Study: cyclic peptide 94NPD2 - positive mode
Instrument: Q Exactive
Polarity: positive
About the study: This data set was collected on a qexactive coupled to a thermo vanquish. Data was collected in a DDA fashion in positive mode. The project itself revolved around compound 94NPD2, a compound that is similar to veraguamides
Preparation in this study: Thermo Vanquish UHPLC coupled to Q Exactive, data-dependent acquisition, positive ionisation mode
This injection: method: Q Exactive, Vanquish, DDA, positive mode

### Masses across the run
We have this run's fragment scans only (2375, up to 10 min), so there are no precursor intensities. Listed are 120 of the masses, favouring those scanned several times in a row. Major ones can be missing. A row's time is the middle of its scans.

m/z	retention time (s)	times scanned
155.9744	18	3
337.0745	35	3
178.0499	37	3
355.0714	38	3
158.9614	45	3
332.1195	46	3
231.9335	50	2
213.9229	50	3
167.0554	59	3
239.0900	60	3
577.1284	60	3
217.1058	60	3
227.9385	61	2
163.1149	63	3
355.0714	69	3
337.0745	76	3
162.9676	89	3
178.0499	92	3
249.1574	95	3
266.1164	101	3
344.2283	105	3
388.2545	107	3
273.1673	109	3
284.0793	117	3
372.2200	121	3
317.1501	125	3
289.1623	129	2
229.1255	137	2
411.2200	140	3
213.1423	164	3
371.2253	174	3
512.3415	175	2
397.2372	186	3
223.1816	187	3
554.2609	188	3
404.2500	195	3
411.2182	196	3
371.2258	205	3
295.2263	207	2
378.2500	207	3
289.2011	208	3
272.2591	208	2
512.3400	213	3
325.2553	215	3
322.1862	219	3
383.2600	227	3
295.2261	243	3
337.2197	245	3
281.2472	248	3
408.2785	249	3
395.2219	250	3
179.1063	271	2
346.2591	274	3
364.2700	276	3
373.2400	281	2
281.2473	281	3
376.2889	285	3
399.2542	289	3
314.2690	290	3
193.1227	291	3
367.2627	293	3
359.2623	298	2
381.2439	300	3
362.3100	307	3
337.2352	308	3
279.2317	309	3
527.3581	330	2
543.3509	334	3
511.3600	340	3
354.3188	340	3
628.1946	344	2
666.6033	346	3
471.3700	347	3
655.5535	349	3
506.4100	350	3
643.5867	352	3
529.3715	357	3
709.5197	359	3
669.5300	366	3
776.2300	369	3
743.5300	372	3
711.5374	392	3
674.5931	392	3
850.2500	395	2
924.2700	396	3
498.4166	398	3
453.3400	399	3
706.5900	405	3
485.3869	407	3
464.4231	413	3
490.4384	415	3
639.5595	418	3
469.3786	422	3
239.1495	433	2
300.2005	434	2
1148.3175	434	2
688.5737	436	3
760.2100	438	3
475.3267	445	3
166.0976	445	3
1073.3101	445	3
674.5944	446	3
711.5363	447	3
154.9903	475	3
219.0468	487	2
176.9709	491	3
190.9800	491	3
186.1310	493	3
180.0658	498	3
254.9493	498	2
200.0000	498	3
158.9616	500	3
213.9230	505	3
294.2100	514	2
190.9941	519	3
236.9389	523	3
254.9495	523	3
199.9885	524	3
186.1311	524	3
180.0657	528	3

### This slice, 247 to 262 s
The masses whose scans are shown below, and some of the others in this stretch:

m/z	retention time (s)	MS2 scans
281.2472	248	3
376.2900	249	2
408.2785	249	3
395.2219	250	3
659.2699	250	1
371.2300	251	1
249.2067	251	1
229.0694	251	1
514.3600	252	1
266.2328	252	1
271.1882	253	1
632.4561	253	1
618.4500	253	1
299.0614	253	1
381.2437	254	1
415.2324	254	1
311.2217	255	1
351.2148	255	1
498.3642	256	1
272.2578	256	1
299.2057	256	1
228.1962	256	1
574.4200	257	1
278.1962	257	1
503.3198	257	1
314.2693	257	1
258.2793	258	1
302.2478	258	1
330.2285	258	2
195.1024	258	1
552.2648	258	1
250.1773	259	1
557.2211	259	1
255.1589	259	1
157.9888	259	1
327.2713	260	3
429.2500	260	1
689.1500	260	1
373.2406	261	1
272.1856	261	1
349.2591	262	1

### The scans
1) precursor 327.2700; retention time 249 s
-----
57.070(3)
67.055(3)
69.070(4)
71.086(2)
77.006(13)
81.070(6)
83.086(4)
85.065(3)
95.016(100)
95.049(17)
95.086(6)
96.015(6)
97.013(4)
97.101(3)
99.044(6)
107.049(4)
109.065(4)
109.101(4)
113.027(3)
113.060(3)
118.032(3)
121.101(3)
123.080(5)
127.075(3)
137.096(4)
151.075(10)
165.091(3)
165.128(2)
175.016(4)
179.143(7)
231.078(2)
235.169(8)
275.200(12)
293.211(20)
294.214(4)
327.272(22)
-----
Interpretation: Small ions: 95.086 C7H11+, 81.070 C6H9+. No formula scored well. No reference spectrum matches.

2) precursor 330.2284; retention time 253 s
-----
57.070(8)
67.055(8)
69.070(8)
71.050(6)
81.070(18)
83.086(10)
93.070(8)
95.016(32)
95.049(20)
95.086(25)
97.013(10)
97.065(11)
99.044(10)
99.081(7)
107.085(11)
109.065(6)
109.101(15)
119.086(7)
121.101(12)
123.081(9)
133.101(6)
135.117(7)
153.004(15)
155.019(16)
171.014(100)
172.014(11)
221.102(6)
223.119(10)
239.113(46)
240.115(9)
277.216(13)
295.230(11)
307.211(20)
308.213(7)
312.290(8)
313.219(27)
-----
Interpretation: Ion formula probably C17H32NO5+. Much of the strong signal is not assigned to this ion.

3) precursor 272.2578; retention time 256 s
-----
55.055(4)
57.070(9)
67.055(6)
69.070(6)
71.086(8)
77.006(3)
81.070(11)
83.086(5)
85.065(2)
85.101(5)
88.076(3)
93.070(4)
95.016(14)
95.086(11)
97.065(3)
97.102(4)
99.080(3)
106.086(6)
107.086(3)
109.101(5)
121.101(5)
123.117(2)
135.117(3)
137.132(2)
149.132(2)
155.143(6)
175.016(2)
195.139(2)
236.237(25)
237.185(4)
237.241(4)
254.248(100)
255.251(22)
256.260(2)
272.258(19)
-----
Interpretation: Ion formula C16H34NO2+; adduct and structure open.
Peak formulas, by exact mass: m/z 272.258 C16H34NO2+ precursor | m/z 254.248 C16H32NO+ loss of H2O | m/z 236.237 C16H30N+ loss of 2 H2O | m/z 155.143 C10H19O+ loss of C6H15NO | m/z 121.101 C9H13+ | m/z 109.101 C8H13+ | m/z 95.086 C7H11+ | m/z 85.101 C6H13+ loss of C10H21NO2 | m/z 83.086 C6H11+ loss of C10H23NO2 | m/z 81.070 C6H9+ | m/z 71.086 C5H11+ | m/z 69.070 C5H9+ | m/z 67.055 C5H7+ | m/z 57.070 C4H9+

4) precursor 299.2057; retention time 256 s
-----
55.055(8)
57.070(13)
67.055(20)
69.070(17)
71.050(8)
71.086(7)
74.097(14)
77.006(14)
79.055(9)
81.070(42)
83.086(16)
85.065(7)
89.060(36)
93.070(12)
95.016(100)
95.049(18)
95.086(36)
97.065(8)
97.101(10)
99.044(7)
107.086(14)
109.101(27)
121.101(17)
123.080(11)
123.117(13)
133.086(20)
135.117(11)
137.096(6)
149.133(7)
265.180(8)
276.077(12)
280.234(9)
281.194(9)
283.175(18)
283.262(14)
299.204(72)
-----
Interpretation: Small ions: 149.133 C11H17+, 135.117 C10H15+, 123.117 C9H15+, 121.101 C9H13+, 109.101 C8H13+, 107.086 C8H11+, 97.101 C7H13+, 95.086 C7H11+, 93.070 C7H9+, 89.060 C4H9O2+, 83.086 C6H11+, 81.070 C6H9+, 79.055 C6H7+, 74.097 C4H12N+, 71.086 C5H11+, 71.050 C4H7O+, 69.070 C5H9+, 67.055 C5H7+, 57.070 C4H9+, 55.055 C4H7+. Commonly read as 89.060 (polyethylene glycol unit), though other structures fit. No formula scored well. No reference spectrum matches.

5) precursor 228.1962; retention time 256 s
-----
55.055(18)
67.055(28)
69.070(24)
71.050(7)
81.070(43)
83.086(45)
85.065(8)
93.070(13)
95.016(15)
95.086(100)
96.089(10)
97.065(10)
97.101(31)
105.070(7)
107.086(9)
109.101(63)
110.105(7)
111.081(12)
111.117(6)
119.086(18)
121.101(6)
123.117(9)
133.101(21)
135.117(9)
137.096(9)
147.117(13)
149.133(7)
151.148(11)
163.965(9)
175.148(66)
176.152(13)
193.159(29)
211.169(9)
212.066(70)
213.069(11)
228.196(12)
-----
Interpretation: Ion formula C13H26NO2+; adduct and structure open. Class: Fatty Acyls.
Peak formulas, by exact mass: m/z 228.196 C13H26NO2+ precursor | m/z 211.169 C13H23O2+ loss of NH3 | m/z 193.159 C13H21O+ loss of H2O + NH3 | m/z 175.148 C13H19+ loss of 2 H2O + NH3 | m/z 151.148 C11H19+ loss of C2H7NO2 | m/z 149.133 C11H17+ | m/z 147.117 C11H15+ | m/z 135.117 C10H15+ | m/z 133.101 C10H13+ | m/z 123.117 C9H15+ loss of C4H11NO2 | m/z 121.101 C9H13+ | m/z 119.086 C9H11+ | m/z 111.117 C8H15+ loss of C5H11NO2 | m/z 111.081 C7H11O+ loss of C6H15NO | m/z 109.101 C8H13+ loss of C5H13NO2 | m/z 107.086 C8H11+ | m/z 105.070 C8H9+ | m/z 97.101 C7H13+ loss of C6H13NO2 | m/z 97.065 C6H9O+ loss of C7H17NO | m/z 95.086 C7H11+ loss of C6H15NO2 | m/z 93.070 C7H9+ | m/z 85.065 C5H9O+ loss of C8H17NO | m/z 83.086 C6H11+ loss of C7H15NO2 | m/z 81.070 C6H9+ loss of C7H17NO2 | m/z 71.050 C4H7O+ loss of C9H19NO | m/z 69.070 C5H9+ loss of C8H17NO2 | m/z 67.055 C5H7+ loss of C8H19NO2 | m/z 55.055 C4H7+ loss of C9H19NO2

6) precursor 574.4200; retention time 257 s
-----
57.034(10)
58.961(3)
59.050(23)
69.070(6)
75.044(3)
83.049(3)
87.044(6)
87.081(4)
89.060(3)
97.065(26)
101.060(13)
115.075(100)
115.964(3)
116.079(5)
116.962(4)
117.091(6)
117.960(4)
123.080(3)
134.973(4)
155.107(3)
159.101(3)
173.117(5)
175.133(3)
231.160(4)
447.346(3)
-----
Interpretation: Small ions: 117.091 C6H13O2+, 87.044 C4H7O2+, 69.070 C5H9+, 59.050 C3H7O+, 57.034 C3H5O+. No formula scored well. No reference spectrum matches.

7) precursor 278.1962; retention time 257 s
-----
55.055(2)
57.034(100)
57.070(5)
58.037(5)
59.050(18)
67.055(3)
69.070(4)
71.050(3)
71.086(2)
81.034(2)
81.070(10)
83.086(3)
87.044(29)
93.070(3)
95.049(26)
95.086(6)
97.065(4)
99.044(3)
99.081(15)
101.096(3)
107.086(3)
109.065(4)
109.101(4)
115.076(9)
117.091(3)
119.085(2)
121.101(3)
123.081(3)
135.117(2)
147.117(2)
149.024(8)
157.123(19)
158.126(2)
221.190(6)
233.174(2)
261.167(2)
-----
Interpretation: Ion formula probably C13H28NO5+.
Peak formulas, by exact mass: m/z 157.123 C9H17O2+ loss of C4H11NO3 | m/z 115.076 C6H11O2+ loss of C7H17NO3 | m/z 99.081 C6H11O+ loss of C7H17NO4 | m/z 95.086 C7H11+ | m/z 95.049 C6H7O+ | m/z 87.044 C4H7O2+ loss of C9H21NO3 | m/z 81.070 C6H9+ | m/z 59.050 C3H7O+ | m/z 57.070 C4H9+ | m/z 57.034 C3H5O+

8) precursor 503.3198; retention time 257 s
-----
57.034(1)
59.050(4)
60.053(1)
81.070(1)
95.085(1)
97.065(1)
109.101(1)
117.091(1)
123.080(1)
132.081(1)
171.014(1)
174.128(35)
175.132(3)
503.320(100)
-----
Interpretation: Ion formula C24H48NaO9+; adduct and structure open. This ion alone may not settle the call.

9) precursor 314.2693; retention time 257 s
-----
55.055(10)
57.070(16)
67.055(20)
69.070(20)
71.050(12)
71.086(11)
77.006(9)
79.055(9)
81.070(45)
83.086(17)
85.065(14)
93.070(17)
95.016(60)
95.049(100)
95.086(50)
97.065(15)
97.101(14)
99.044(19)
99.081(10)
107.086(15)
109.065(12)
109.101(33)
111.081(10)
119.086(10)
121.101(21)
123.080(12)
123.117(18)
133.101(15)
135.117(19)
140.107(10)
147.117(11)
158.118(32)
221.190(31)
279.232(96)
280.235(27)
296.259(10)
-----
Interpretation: Ion formula C18H36NO3+; adduct and structure open.
Peak formulas, by exact mass: m/z 296.259 C18H34NO2+ loss of H2O | m/z 279.232 C18H31O2+ loss of H2O + NH3 | m/z 221.190 C15H25O+ | m/z 158.118 C8H16NO2+ loss of C10H20O | m/z 147.117 C11H15+ | m/z 135.117 C10H15+ | m/z 133.101 C10H13+ | m/z 123.117 C9H15+ loss of C9H21NO3 | m/z 123.080 C8H11O+ | m/z 121.101 C9H13+ | m/z 119.086 C9H11+ | m/z 111.081 C7H11O+ | m/z 109.101 C8H13+ | m/z 109.065 C7H9O+ | m/z 107.086 C8H11+ | m/z 99.081 C6H11O+ | m/z 99.044 C5H7O2+ | m/z 97.101 C7H13+ | m/z 97.065 C6H9O+ | m/z 95.086 C7H11+ | m/z 95.049 C6H7O+ | m/z 93.070 C7H9+ | m/z 85.065 C5H9O+ | m/z 83.086 C6H11+ | m/z 81.070 C6H9+ | m/z 79.055 C6H7+ | m/z 71.086 C5H11+ | m/z 71.050 C4H7O+ | m/z 69.070 C5H9+ | m/z 67.055 C5H7+ | m/z 57.070 C4H9+ | m/z 55.055 C4H7+

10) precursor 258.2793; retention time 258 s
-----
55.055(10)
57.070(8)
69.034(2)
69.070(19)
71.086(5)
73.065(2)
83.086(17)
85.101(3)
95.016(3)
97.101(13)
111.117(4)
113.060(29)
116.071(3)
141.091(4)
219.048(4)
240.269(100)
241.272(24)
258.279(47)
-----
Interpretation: C16H36NO+; most likely C16H35NO as [M+H]+. No structure assigned.
Peak formulas, by exact mass: m/z 258.279 C16H36NO+ precursor | m/z 240.269 C16H34N+ loss of H2O | m/z 111.117 C8H15+ | m/z 97.101 C7H13+ | m/z 83.086 C6H11+ | m/z 71.086 C5H11+ loss of C11H25NO | m/z 69.070 C5H9+ | m/z 57.070 C4H9+ | m/z 55.055 C4H7+
Ranked candidates for C16H35NO [M+H]+: 1-aminohexadecan-2-ol, CCCCCCCCCCCCCCC(O)CN 0.22 | CCCCCCCCCCCCC(O)CCCN (in silico) 0.03 | something else 0.75

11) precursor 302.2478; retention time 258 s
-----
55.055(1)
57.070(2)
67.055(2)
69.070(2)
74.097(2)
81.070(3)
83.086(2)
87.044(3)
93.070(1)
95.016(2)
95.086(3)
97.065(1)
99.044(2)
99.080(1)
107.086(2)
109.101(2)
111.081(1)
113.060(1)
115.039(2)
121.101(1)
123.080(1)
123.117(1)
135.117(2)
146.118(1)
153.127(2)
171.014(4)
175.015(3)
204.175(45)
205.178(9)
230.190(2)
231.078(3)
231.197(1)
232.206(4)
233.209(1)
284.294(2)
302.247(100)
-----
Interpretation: C20H32NO+; most likely C20H31NO as [M+H]+. No structure assigned.
Peak formulas, by exact mass: m/z 302.247 C20H32NO+ precursor | m/z 232.206 C16H26N+ loss of C4H6O | m/z 204.175 C14H22N+ loss of C6H10O | m/z 153.127 C10H17O+ loss of C10H15N | m/z 135.117 C10H15+ loss of C10H17NO | m/z 109.101 C8H13+ loss of C12H19NO | m/z 95.086 C7H11+ | m/z 83.086 C6H11+ | m/z 81.070 C6H9+ | m/z 74.097 C4H12N+ | m/z 69.070 C5H9+ | m/z 67.055 C5H7+ | m/z 57.070 C4H9+

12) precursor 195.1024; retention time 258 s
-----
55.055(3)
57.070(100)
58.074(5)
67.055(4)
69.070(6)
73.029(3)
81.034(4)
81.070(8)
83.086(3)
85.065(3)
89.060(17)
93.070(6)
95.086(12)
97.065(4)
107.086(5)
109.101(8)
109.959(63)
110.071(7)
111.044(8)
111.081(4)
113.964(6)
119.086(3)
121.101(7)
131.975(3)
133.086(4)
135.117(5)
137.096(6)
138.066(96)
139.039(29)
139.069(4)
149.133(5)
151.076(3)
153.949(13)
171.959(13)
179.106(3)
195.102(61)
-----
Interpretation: C11H15O3+; most likely C11H14O3 as [M+H]+. No structure assigned.

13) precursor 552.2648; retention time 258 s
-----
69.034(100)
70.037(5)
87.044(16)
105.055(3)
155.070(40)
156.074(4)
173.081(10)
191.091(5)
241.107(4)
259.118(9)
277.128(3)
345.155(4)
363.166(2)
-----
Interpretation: [M+NH4]+ of C24H38O13, probably CC(O)CC(=O)OC(C)CC(=O)OC(C)CC(=O)OC(C)CC(=O)OC(C)CC(=O)OC(C)CC(=O)O. Class: Carboxylic acids and derivatives.
Peak formulas, by exact mass: m/z 259.118 C12H19O6+ | m/z 241.107 C12H17O5+ | m/z 191.091 C8H15O5+ | m/z 173.081 C8H13O4+ | m/z 155.070 C8H11O3+ | m/z 87.044 C4H7O2+ | m/z 69.034 C4H5O+
Ranked candidates for C24H38O13 [M+NH4]+: CC(O)CC(=O)OC(C)CC(=O)OC(C)CC(=O)OC(C)CC(=O)OC(C)CC(=O)OC(C)CC(=O)O 0.79 | something else 0.21

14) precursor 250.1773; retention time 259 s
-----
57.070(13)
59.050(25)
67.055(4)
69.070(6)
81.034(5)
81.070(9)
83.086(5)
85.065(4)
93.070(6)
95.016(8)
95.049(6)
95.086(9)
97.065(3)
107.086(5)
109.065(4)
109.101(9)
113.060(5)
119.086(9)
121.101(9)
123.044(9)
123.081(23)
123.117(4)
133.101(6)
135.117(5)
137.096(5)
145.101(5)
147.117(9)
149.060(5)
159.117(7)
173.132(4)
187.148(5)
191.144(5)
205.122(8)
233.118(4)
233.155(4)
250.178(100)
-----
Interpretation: Tentatively 13-aminotridec-8-enoic acid, NCCCCC=CCCCCCCC(=O)O or a related isomer (C13H25NO2, [M+Na]+). Class: Fatty Acyls. This ion alone may not settle the call.
Peak formulas, by exact mass: m/z 250.178 C13H25NNaO2+ precursor | m/z 191.144 C13H19O+ | m/z 173.132 C13H17+ | m/z 159.117 C12H15+ | m/z 147.117 C11H15+ | m/z 145.101 C11H13+ | m/z 137.096 C9H13O+ | m/z 135.117 C10H15+ | m/z 133.101 C10H13+ | m/z 123.117 C9H15+ loss of C4H10NNaO2 | m/z 123.081 C8H11O+ | m/z 121.101 C9H13+ | m/z 119.086 C9H11+ | m/z 113.060 C6H9O2+ loss of C7H16NNa | m/z 109.101 C8H13+ loss of C5H12NNaO2 | m/z 109.065 C7H9O+ | m/z 107.086 C8H11+ | m/z 97.065 C6H9O+ loss of C7H16NNaO | m/z 95.086 C7H11+ loss of C6H14NNaO2 | m/z 95.049 C6H7O+ | m/z 93.070 C7H9+ | m/z 85.065 C5H9O+ loss of C8H16NNaO | m/z 83.086 C6H11+ loss of C7H14NNaO2 | m/z 81.070 C6H9+ loss of C7H16NNaO2 | m/z 81.034 C5H5O+ | m/z 69.070 C5H9+ loss of C8H16NNaO2 | m/z 67.055 C5H7+ loss of C8H18NNaO2 | m/z 59.050 C3H7O+ loss of C10H18NNaO | m/z 57.070 C4H9+ loss of C9H16NNaO2

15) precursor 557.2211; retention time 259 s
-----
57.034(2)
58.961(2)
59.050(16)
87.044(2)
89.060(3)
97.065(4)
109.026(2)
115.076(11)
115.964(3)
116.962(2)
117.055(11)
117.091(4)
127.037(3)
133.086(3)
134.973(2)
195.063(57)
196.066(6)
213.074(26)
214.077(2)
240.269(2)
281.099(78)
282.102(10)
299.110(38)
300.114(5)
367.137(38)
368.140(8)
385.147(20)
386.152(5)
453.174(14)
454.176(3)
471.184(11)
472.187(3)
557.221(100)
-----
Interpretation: Comes out with scan 13, and the two masses fit one molecule, C24H38O13, as [M+NH4]+ there and [M+Na]+ here. [M+Na]+ of C24H38O13, probably CC(O)CC(=O)OC(C)CC(=O)OC(C)CC(=O)OC(C)CC(=O)OC(C)CC(=O)OC(C)CC(=O)O. Class: Carboxylic acids and derivatives.
Peak formulas, by exact mass: m/z 557.221 C24H38NaO13+ precursor | m/z 385.147 C16H26NaO9+ loss of C8H12O4 | m/z 367.137 C16H24NaO8+ loss of C8H14O5 | m/z 299.110 C12H20NaO7+ | m/z 281.099 C12H18NaO6+ | m/z 213.074 C8H14NaO5+ | m/z 195.063 C8H12NaO4+ | m/z 117.091 C6H13O2+ | m/z 117.055 C5H9O3+ | m/z 115.076 C6H11O2+ | m/z 97.065 C6H9O+ | m/z 59.050 C3H7O+
Ranked candidates for C24H38O13 [M+Na]+: CC(O)CC(=O)OC(C)CC(=O)OC(C)CC(=O)OC(C)CC(=O)OC(C)CC(=O)OC(C)CC(=O)O 0.77 | something else 0.23

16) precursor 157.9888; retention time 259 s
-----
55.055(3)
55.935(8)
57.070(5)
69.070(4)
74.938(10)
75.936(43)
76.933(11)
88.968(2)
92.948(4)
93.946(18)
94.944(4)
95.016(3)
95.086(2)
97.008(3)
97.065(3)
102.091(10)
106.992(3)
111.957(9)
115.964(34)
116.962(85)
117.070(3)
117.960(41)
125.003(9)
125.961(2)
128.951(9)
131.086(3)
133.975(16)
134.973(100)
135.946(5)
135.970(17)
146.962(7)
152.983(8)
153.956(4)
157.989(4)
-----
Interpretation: Reads as inorganic or metal-containing ion.

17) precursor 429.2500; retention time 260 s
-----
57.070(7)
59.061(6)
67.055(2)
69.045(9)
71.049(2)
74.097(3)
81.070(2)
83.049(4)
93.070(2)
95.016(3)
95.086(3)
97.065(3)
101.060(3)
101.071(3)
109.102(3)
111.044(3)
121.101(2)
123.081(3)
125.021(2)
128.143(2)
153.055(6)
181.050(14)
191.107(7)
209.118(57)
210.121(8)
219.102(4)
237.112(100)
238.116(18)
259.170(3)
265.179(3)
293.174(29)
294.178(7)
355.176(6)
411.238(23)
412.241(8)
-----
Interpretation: C22H37O8+; most likely C22H36O8 as [M+H]+. No structure assigned.
Peak formulas, by exact mass: m/z 411.238 C22H35O7+ loss of H2O | m/z 355.176 C18H27O7+ loss of C4H10O | m/z 293.174 C17H25O4+ loss of C5H12O4 | m/z 237.112 C13H17O4+ loss of C9H20O4 | m/z 219.102 C13H15O3+ | m/z 209.118 C12H17O3+ | m/z 191.107 C12H15O2+ | m/z 181.050 C9H9O4+ | m/z 153.055 C8H9O3+ | m/z 57.070 C4H9+

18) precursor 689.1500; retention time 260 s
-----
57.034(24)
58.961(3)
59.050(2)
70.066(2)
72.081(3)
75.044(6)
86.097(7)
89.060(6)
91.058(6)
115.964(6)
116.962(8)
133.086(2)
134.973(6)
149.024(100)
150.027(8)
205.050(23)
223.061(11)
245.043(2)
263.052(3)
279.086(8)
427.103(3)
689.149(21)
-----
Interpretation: Small ions: 89.060 C4H9O2+, 86.097 C5H12N+, 75.044 C3H7O2+, 57.034 C3H5O+. No formula scored well. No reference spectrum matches.

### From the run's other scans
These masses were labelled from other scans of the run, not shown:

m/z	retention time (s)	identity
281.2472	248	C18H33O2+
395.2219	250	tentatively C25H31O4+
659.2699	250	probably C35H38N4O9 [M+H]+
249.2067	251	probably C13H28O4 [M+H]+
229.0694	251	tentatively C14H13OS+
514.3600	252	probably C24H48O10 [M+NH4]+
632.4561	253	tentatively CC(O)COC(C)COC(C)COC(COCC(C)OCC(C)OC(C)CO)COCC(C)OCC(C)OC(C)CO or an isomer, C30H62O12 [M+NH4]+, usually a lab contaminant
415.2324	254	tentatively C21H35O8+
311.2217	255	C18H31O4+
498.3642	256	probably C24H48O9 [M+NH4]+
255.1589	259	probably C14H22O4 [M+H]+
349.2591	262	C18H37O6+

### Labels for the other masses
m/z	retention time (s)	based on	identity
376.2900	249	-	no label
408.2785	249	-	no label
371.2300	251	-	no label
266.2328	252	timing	probably [M+NH4]+ of the molecule that gives 249.2067 (C13H28O4)
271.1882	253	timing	probably [M+Na]+ of the molecule that gives 249.2067 (C13H28O4)
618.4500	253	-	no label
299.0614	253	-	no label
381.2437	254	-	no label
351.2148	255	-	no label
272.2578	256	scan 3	C16H34NO2+
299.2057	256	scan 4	no label
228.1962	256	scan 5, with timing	probably [M+H]+ of the molecule that gives 250.1773 (tentatively 13-aminotridec-8-enoic acid or an isomer)
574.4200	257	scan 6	no label
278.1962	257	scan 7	tentatively C13H28NO5+
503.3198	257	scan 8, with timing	probably [M+Na]+ of the molecule that gives 498.3642 (C24H48O9)
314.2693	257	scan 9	C18H36NO3+
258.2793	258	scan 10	probably C16H35NO [M+H]+
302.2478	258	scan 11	probably C20H31NO [M+H]+
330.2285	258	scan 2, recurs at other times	tentatively C17H32NO5+ (the spectrum may be mixed) (perhaps background, or a peak's tail)
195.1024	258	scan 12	probably C11H14O3 [M+H]+
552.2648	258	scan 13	likely CC(O)CC(=O)OC(C)CC(=O)OC(C)CC(=O)OC(C)CC(=O)OC(C)CC(=O)OC(C)CC(=O)O, C24H38O13 [M+NH4]+, usually a lab contaminant
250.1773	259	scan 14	tentatively 13-aminotridec-8-enoic acid or an isomer, C13H25NO2 [M+Na]+
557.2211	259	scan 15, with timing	probably [M+Na]+ of the molecule that gives 552.2648 (C24H38O13), usually a lab contaminant
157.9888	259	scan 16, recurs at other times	probably an inorganic or metal-containing ion (perhaps background, or a peak's tail)
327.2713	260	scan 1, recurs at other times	no label (perhaps background, or a peak's tail)
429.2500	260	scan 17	probably C22H36O8 [M+H]+
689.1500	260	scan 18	no label
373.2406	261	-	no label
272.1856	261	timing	probably [M+NH4]+ of the molecule that gives 255.1589 (C14H22O4)

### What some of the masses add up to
- At 251 s, 3 masses probably come from one molecule, C13H28O4: 249.2067 [M+H]+, 271.1882 [M+Na]+ and 266.2328 [M+NH4]+.
- At 256 s, 2 masses probably come from one molecule, C24H48O9: 498.3642 [M+NH4]+ and 503.3198 [M+Na]+.
- At 258 s, 2 masses probably come from one molecule, likely CC(O)CC(=O)OC(C)CC(=O)OC(C)CC(=O)OC(C)CC(=O)OC(C)CC(=O)OC(C)CC(=O)O (C24H38O13), usually a lab contaminant: 552.2648 [M+NH4]+ and 557.2211 [M+Na]+.
- At 259 s, 2 masses probably come from one molecule, tentatively 13-aminotridec-8-enoic acid or an isomer (C13H25NO2): 250.1773 [M+Na]+ and 228.1962 [M+H]+.
- At 259 s, 2 masses probably come from one molecule, C14H22O4: 255.1589 [M+H]+ and 272.1856 [M+NH4]+.